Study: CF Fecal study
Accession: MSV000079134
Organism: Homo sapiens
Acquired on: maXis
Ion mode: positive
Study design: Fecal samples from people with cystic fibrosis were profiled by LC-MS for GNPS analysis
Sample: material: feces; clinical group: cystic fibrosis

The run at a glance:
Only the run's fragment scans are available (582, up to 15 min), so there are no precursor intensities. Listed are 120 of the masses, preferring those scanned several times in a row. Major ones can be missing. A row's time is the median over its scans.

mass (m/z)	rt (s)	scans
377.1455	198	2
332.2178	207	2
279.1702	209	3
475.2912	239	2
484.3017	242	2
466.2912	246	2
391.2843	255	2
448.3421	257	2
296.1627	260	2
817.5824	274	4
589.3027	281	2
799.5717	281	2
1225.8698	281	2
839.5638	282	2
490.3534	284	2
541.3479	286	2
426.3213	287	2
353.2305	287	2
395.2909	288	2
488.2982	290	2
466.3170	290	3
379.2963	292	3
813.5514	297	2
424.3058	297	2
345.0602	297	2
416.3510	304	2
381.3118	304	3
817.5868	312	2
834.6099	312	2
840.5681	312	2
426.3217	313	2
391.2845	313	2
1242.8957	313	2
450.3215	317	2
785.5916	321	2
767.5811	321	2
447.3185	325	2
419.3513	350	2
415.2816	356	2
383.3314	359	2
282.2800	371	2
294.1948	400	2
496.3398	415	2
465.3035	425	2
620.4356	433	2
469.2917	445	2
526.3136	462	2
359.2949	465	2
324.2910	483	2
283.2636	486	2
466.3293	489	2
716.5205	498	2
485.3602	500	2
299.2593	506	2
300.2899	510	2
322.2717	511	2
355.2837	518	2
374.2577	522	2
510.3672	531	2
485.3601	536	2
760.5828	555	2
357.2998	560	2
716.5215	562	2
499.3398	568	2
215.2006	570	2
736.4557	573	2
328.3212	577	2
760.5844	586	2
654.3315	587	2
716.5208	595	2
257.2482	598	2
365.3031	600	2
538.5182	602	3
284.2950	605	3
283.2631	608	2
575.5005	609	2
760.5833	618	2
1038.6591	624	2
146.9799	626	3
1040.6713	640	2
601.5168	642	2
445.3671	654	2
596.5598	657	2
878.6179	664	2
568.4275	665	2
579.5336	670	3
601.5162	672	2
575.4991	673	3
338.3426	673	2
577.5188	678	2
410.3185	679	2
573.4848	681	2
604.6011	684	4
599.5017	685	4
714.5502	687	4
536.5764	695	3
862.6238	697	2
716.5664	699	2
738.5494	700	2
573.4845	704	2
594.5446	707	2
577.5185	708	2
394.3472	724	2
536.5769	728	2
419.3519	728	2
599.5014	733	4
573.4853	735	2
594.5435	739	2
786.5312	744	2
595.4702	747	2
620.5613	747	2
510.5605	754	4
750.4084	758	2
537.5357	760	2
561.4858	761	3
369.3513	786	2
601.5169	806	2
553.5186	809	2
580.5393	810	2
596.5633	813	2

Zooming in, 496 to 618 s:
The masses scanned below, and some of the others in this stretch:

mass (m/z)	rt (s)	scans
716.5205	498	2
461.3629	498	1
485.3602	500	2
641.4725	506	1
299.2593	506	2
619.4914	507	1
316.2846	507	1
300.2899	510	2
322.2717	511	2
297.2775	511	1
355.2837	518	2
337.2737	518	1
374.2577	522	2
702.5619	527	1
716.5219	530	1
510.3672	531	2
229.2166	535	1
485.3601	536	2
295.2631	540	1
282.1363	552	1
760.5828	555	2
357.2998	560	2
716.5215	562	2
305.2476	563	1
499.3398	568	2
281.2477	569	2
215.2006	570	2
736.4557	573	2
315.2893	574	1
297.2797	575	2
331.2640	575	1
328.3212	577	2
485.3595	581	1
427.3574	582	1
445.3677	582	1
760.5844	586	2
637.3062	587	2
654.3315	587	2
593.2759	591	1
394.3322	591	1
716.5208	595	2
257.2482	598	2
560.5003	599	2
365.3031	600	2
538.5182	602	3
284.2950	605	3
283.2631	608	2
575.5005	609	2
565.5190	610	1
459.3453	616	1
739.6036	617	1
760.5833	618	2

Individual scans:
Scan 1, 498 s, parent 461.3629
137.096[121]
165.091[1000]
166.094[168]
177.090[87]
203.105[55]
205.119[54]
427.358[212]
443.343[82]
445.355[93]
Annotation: Likely formula C29H48O4 ([M+H]+, ion C29H49O4+).
Fragment ions:
137.096 C9H13O+
165.091 C10H13O2+
177.090 C11H13O2+

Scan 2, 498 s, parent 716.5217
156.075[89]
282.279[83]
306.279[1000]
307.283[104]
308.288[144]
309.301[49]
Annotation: Tentatively LNAPE 16:0/N-18:2, CCCCCC=CCC=CCCCCCCCC(=O)NCCOP(=O)(O)OCC(O)COC(=O)CCCCCCCCCCCCCCC or a related isomer (C39H74NO8P, [M+H]+).
Fragment ions:
282.279 C18H36NO+
306.279 C20H36NO+

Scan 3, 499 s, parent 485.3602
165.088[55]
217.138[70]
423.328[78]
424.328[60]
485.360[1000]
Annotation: Best ion formula, uncertain: C29H50NaO4+. This ion alone may not settle the call.

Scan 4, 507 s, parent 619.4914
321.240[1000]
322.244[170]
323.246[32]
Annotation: Best ion formula, uncertain: C36H68NaO6+.
Fragment ions:
321.240 C18H34NaO3+

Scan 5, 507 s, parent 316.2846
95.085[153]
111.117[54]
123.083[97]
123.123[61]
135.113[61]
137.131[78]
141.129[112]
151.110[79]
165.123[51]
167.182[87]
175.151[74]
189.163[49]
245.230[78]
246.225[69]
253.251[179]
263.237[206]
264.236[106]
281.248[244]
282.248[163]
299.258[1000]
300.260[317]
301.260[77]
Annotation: Best ion formula, uncertain: C18H38NO3+. This ion alone may not settle the call.
Fragment ions:
95.085 C7H11+
111.117 C8H15+
263.237 C18H31O+
281.248 C18H33O2+
299.258 C18H35O3+

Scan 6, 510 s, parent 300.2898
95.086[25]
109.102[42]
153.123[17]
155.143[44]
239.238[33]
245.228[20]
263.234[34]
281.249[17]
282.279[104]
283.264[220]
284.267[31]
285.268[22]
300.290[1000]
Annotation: Tentatively Palmitoylethanolamide, CCCCCCCCCCCCCCCC(=O)NCCO or a related isomer (C18H37NO2, [M+H]+). This scan alone may not settle the call.
Possible structures for C18H37NO2 [M+H]+ (probability):
Palmitoylethanolamide, CCCCCCCCCCCCCCCC(=O)NCCO 0.10
none of these 0.90
Fragment ions:
95.086 C7H11+
155.143 C10H19O+
239.238 C16H31O+
282.279 C18H36NO+
283.264 C18H35O2+
300.290 C18H38NO2+ (precursor)

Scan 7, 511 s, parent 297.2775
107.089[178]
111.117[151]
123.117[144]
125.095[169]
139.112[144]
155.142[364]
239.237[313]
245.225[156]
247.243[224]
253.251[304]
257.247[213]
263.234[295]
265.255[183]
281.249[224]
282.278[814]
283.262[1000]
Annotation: A weak lead: FA 18:1 methyl ester, C19H36O2, [M+H]+.
Fragment ions:
111.117 C8H15+
123.117 C9H15+
139.112 C9H15O+
155.142 C10H19O+
239.237 C16H31O+
245.225 C18H29+
247.243 C18H31+
257.247 C16H33O2+
281.249 C18H33O2+
283.262 C18H35O2+

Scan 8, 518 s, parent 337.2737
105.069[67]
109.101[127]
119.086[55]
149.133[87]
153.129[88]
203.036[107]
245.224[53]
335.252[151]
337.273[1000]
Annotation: Best ion formula, uncertain: C21H37O3+.

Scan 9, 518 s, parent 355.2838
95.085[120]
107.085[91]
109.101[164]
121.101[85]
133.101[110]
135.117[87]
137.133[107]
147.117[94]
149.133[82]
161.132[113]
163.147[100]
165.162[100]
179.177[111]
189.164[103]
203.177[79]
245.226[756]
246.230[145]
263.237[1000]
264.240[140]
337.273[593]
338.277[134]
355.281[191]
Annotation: Composition C21H39O4+; not identified further. Likely class: Fatty Acyls.
Fragment ions:
95.085 C7H11+
107.085 C8H11+
109.101 C8H13+
121.101 C9H13+
133.101 C10H13+
135.117 C10H15+
137.133 C10H17+
147.117 C11H15+
149.133 C11H17+
161.132 C12H17+
163.147 C12H19+
189.164 C14H21+
245.226 C18H29+
263.237 C18H31O+
337.273 C21H37O3+
355.281 C21H39O4+ (precursor)

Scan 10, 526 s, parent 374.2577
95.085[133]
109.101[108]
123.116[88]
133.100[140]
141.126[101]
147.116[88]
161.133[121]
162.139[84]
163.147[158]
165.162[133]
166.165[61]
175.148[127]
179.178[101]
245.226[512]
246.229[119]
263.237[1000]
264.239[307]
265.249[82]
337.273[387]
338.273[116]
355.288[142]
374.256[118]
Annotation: Best ion formula, uncertain: C25H32N3+.

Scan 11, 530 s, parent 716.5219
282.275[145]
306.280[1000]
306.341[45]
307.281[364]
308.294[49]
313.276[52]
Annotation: Tentatively LNAPE 16:0/N-18:2, CCCCCC=CCC=CCCCCCCCC(=O)NCCOP(=O)(O)OCC(O)COC(=O)CCCCCCCCCCCCCCC or a related isomer (C39H74NO8P, [M+H]+). Likely class: Glycerophospholipids.
Fragment ions:
306.280 C20H36NO+
308.294 C20H38NO+

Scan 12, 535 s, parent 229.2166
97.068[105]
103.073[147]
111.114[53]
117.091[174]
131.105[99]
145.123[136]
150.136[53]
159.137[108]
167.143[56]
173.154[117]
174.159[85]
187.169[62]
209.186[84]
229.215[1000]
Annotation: Likely formula C14H28O2 ([M+H]+, ion C14H29O2+).
Possible structures for C14H28O2 [M+H]+ (probability):
Dodecyl acetate, CCCCCCCCCCCCOC(C)=O 0.09
Ethyl dodecanoate, CCCCCCCCCCCC(=O)OCC 0.08
Myristic acid, CCCCCCCCCCCCCC(=O)O 0.05
none of these 0.78
Fragment ions:
117.091 C6H13O2+
145.123 C8H17O2+
159.137 C9H19O2+
167.143 C11H19O+
173.154 C10H21O2+
187.169 C11H23O2+
229.215 C14H29O2+ (precursor)

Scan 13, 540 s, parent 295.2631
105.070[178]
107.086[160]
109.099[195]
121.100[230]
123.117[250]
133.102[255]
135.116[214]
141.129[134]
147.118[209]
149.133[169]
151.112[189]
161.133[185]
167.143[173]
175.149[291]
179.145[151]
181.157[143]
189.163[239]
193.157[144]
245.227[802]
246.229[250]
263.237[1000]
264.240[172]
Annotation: Likely formula C19H34O2 ([M+H]+, ion C19H35O2+).
Fragment ions:
105.070 C8H9+
107.086 C8H11+
123.117 C9H15+
133.102 C10H13+
135.116 C10H15+
149.133 C11H17+
151.112 C10H15O+
161.133 C12H17+
167.143 C11H19O+
245.227 C18H29+
263.237 C18H31O+

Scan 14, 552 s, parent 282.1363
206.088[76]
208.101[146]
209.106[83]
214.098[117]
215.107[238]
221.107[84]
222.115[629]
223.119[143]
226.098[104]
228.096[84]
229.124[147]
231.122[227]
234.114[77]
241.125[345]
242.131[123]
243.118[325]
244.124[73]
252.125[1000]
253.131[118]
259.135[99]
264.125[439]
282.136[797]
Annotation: Mass differences fit H2O to 264.125, CH2O to 252.125, C2H4O2 to 222.115. Tentative formulas, best first: C13H21N3O2P+ 0.09. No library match.

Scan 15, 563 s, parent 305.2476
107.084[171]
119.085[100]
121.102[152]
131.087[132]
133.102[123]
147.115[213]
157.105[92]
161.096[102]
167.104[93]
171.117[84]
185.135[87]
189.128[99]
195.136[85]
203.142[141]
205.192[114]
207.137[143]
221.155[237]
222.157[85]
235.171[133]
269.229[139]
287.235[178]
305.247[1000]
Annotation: Composition C20H33O2+; not identified further.

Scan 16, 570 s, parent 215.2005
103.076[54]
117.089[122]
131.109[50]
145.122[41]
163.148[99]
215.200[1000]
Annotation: Likely formula C13H26O2 ([M+H]+, ion C13H27O2+).
Possible structures for C13H26O2 [M+H]+ (probability):
Methyl laurate, CCCCCCCCCCCC(=O)OC 0.32
Decanal propyleneglycol acetal, CCCCCCCCCC1OCC(C)O1 0.15
Octyl 2-methylbutyrate, CCCCCCCCOC(=O)C(C)CC 0.13
heptyl 4-methylpentanoate, CCCCCCCOC(=O)CCC(C)C 0.08
none of these 0.32
Fragment ions:
103.076 C5H11O2+
145.122 C8H17O2+
163.148 C12H19+
215.200 C13H27O2+ (precursor)

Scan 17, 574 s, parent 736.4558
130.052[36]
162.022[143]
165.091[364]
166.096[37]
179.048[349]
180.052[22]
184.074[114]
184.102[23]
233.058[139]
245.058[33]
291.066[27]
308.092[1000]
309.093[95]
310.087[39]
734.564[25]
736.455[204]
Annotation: Composition C39H66N3O8S+; not identified further.
Fragment ions:
162.022 C5H8NO3S+
165.091 C10H13O2+
736.455 C39H66N3O8S+ (precursor)

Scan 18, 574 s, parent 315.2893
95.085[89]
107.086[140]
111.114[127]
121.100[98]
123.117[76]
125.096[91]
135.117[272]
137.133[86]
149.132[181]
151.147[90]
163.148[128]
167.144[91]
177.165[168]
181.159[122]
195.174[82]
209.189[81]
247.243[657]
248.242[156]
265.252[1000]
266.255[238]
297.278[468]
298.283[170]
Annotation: Likely formula C19H38O3 ([M+H]+, ion C19H39O3+).
Possible structures for C19H38O3 [M+H]+ (probability):
methyl 10-hydroxyoctadecanoate, CCCCCCCCC(O)CCCCCCCCC(=O)OC 0.15
methyl 11-hydroxyoctadecanoate, CCCCCCCC(O)CCCCCCCCCC(=O)OC 0.11
Methyl 12-hydroxyoctadecanoate, CCCCCCC(O)CCCCCCCCCCC(=O)OC 0.09
methyl 13-hydroxyoctadecanoate, CCCCCC(O)CCCCCCCCCCCC(=O)OC 0.09
methyl (9R)-9-hydroxyoctadecanoate, CCCCCCCCCC(O)CCCCCCCC(=O)OC 0.09
none of these 0.47
Fragment ions:
95.085 C7H11+
107.086 C8H11+
121.100 C9H13+
123.117 C9H15+
125.096 C8H13O+
135.117 C10H15+
137.133 C10H17+
149.132 C11H17+
151.147 C11H19+
163.148 C12H19+
247.243 C18H31+
265.252 C18H33O+
297.278 C19H37O2+

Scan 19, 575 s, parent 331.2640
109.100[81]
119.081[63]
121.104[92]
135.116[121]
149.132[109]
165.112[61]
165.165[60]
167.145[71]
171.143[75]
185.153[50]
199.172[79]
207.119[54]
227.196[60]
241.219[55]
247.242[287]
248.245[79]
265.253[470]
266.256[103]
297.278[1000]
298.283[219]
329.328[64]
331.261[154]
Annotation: Composition C22H35O2+; not identified further. This scan alone may not settle the call. Much of the strong signal is not assigned to this ion.

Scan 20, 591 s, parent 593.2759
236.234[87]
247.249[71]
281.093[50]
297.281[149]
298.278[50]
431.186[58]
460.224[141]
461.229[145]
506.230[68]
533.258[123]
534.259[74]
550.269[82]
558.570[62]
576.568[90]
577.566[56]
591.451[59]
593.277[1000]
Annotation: Best ion formula, uncertain: C35H37N4O5+.

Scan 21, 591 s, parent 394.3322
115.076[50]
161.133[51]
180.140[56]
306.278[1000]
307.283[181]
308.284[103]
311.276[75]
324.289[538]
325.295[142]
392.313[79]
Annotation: Best ion formula, uncertain: C24H44NO3+. This scan alone may not settle the call.
Fragment ions:
115.076 C6H11O2+
161.133 C12H17+
306.278 C20H36NO+
324.289 C20H38NO2+

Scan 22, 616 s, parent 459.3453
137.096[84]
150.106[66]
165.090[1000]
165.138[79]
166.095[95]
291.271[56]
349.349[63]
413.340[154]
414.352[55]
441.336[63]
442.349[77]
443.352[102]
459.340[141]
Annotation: Composition C29H47O4+; not identified further. Likely class: Prenol lipids.
Fragment ions:
137.096 C9H13O+
165.090 C10H13O2+
413.340 C28H45O2+
441.336 C29H45O3+

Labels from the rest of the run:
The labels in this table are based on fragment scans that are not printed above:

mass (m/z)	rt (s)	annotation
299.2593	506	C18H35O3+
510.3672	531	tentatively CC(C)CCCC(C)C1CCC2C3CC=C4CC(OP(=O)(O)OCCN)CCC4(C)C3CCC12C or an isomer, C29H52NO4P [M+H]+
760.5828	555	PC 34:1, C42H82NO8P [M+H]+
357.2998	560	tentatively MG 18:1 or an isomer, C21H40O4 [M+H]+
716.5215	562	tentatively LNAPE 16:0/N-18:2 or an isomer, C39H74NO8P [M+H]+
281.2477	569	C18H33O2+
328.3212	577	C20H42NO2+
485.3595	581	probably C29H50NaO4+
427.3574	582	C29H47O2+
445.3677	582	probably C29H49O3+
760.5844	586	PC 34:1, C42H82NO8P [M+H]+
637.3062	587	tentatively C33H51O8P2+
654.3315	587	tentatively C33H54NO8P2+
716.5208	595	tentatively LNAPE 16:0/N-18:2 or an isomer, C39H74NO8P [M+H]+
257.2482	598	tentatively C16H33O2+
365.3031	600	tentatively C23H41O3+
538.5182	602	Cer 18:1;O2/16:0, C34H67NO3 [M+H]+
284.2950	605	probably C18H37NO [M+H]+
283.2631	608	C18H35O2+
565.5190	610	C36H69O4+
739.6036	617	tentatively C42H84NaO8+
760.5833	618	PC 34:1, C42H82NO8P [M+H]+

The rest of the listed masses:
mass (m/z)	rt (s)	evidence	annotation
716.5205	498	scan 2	tentatively LNAPE 16:0/N-18:2 or an isomer, C39H74NO8P [M+H]+
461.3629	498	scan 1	probably C29H48O4 [M+H]+
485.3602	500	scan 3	tentatively C29H50NaO4+
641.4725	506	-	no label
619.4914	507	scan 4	tentatively C36H68NaO6+
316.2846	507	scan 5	tentatively C18H38NO3+
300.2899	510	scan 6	tentatively Palmitoylethanolamide or an isomer, C18H37NO2 [M+H]+
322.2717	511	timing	probably [M+Na]+ of the molecule that gives 300.2899 (tentatively Palmitoylethanolamide or an isomer)
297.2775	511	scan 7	tentatively FA 18:1 methyl ester, C19H36O2 [M+H]+
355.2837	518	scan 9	C21H39O4+
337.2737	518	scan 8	tentatively C21H37O3+
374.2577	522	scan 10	tentatively C25H32N3+
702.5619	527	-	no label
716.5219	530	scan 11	tentatively LNAPE 16:0/N-18:2 or an isomer, C39H74NO8P [M+H]+
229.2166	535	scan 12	probably C14H28O2 [M+H]+
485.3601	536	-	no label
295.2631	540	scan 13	probably C19H34O2 [M+H]+
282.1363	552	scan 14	no label
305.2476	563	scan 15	probably C20H33O2+
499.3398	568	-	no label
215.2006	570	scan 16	probably C13H26O2 [M+H]+
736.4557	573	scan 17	C39H66N3O8S+
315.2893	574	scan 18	probably C19H38O3 [M+H]+
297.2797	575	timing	probably [M+H-H2O]+ of the molecule that gives 315.2893 (C19H38O3)
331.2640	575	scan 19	probably C22H35O2+ (the spectrum may be mixed)
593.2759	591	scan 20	tentatively C35H37N4O5+
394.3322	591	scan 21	tentatively C24H44NO3+
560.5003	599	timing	probably [M+Na]+ of the molecule that gives 538.5182 (Cer 18:1;O2/16:0)
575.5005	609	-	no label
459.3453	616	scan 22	C29H47O4+

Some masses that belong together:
- At 510 s, 2 masses probably come from one molecule, tentatively Palmitoylethanolamide or an isomer (C18H37NO2): 300.2899 [M+H]+ and 322.2717 [M+Na]+.
- At 574 s, 2 masses probably come from one molecule, C19H38O3: 315.2893 [M+H]+ and 297.2797 [M+H-H2O]+.
- At 602 s, 2 masses probably come from one molecule, Cer 18:1;O2/16:0 (C34H67NO3): 538.5182 [M+H]+ and 560.5003 [M+Na]+.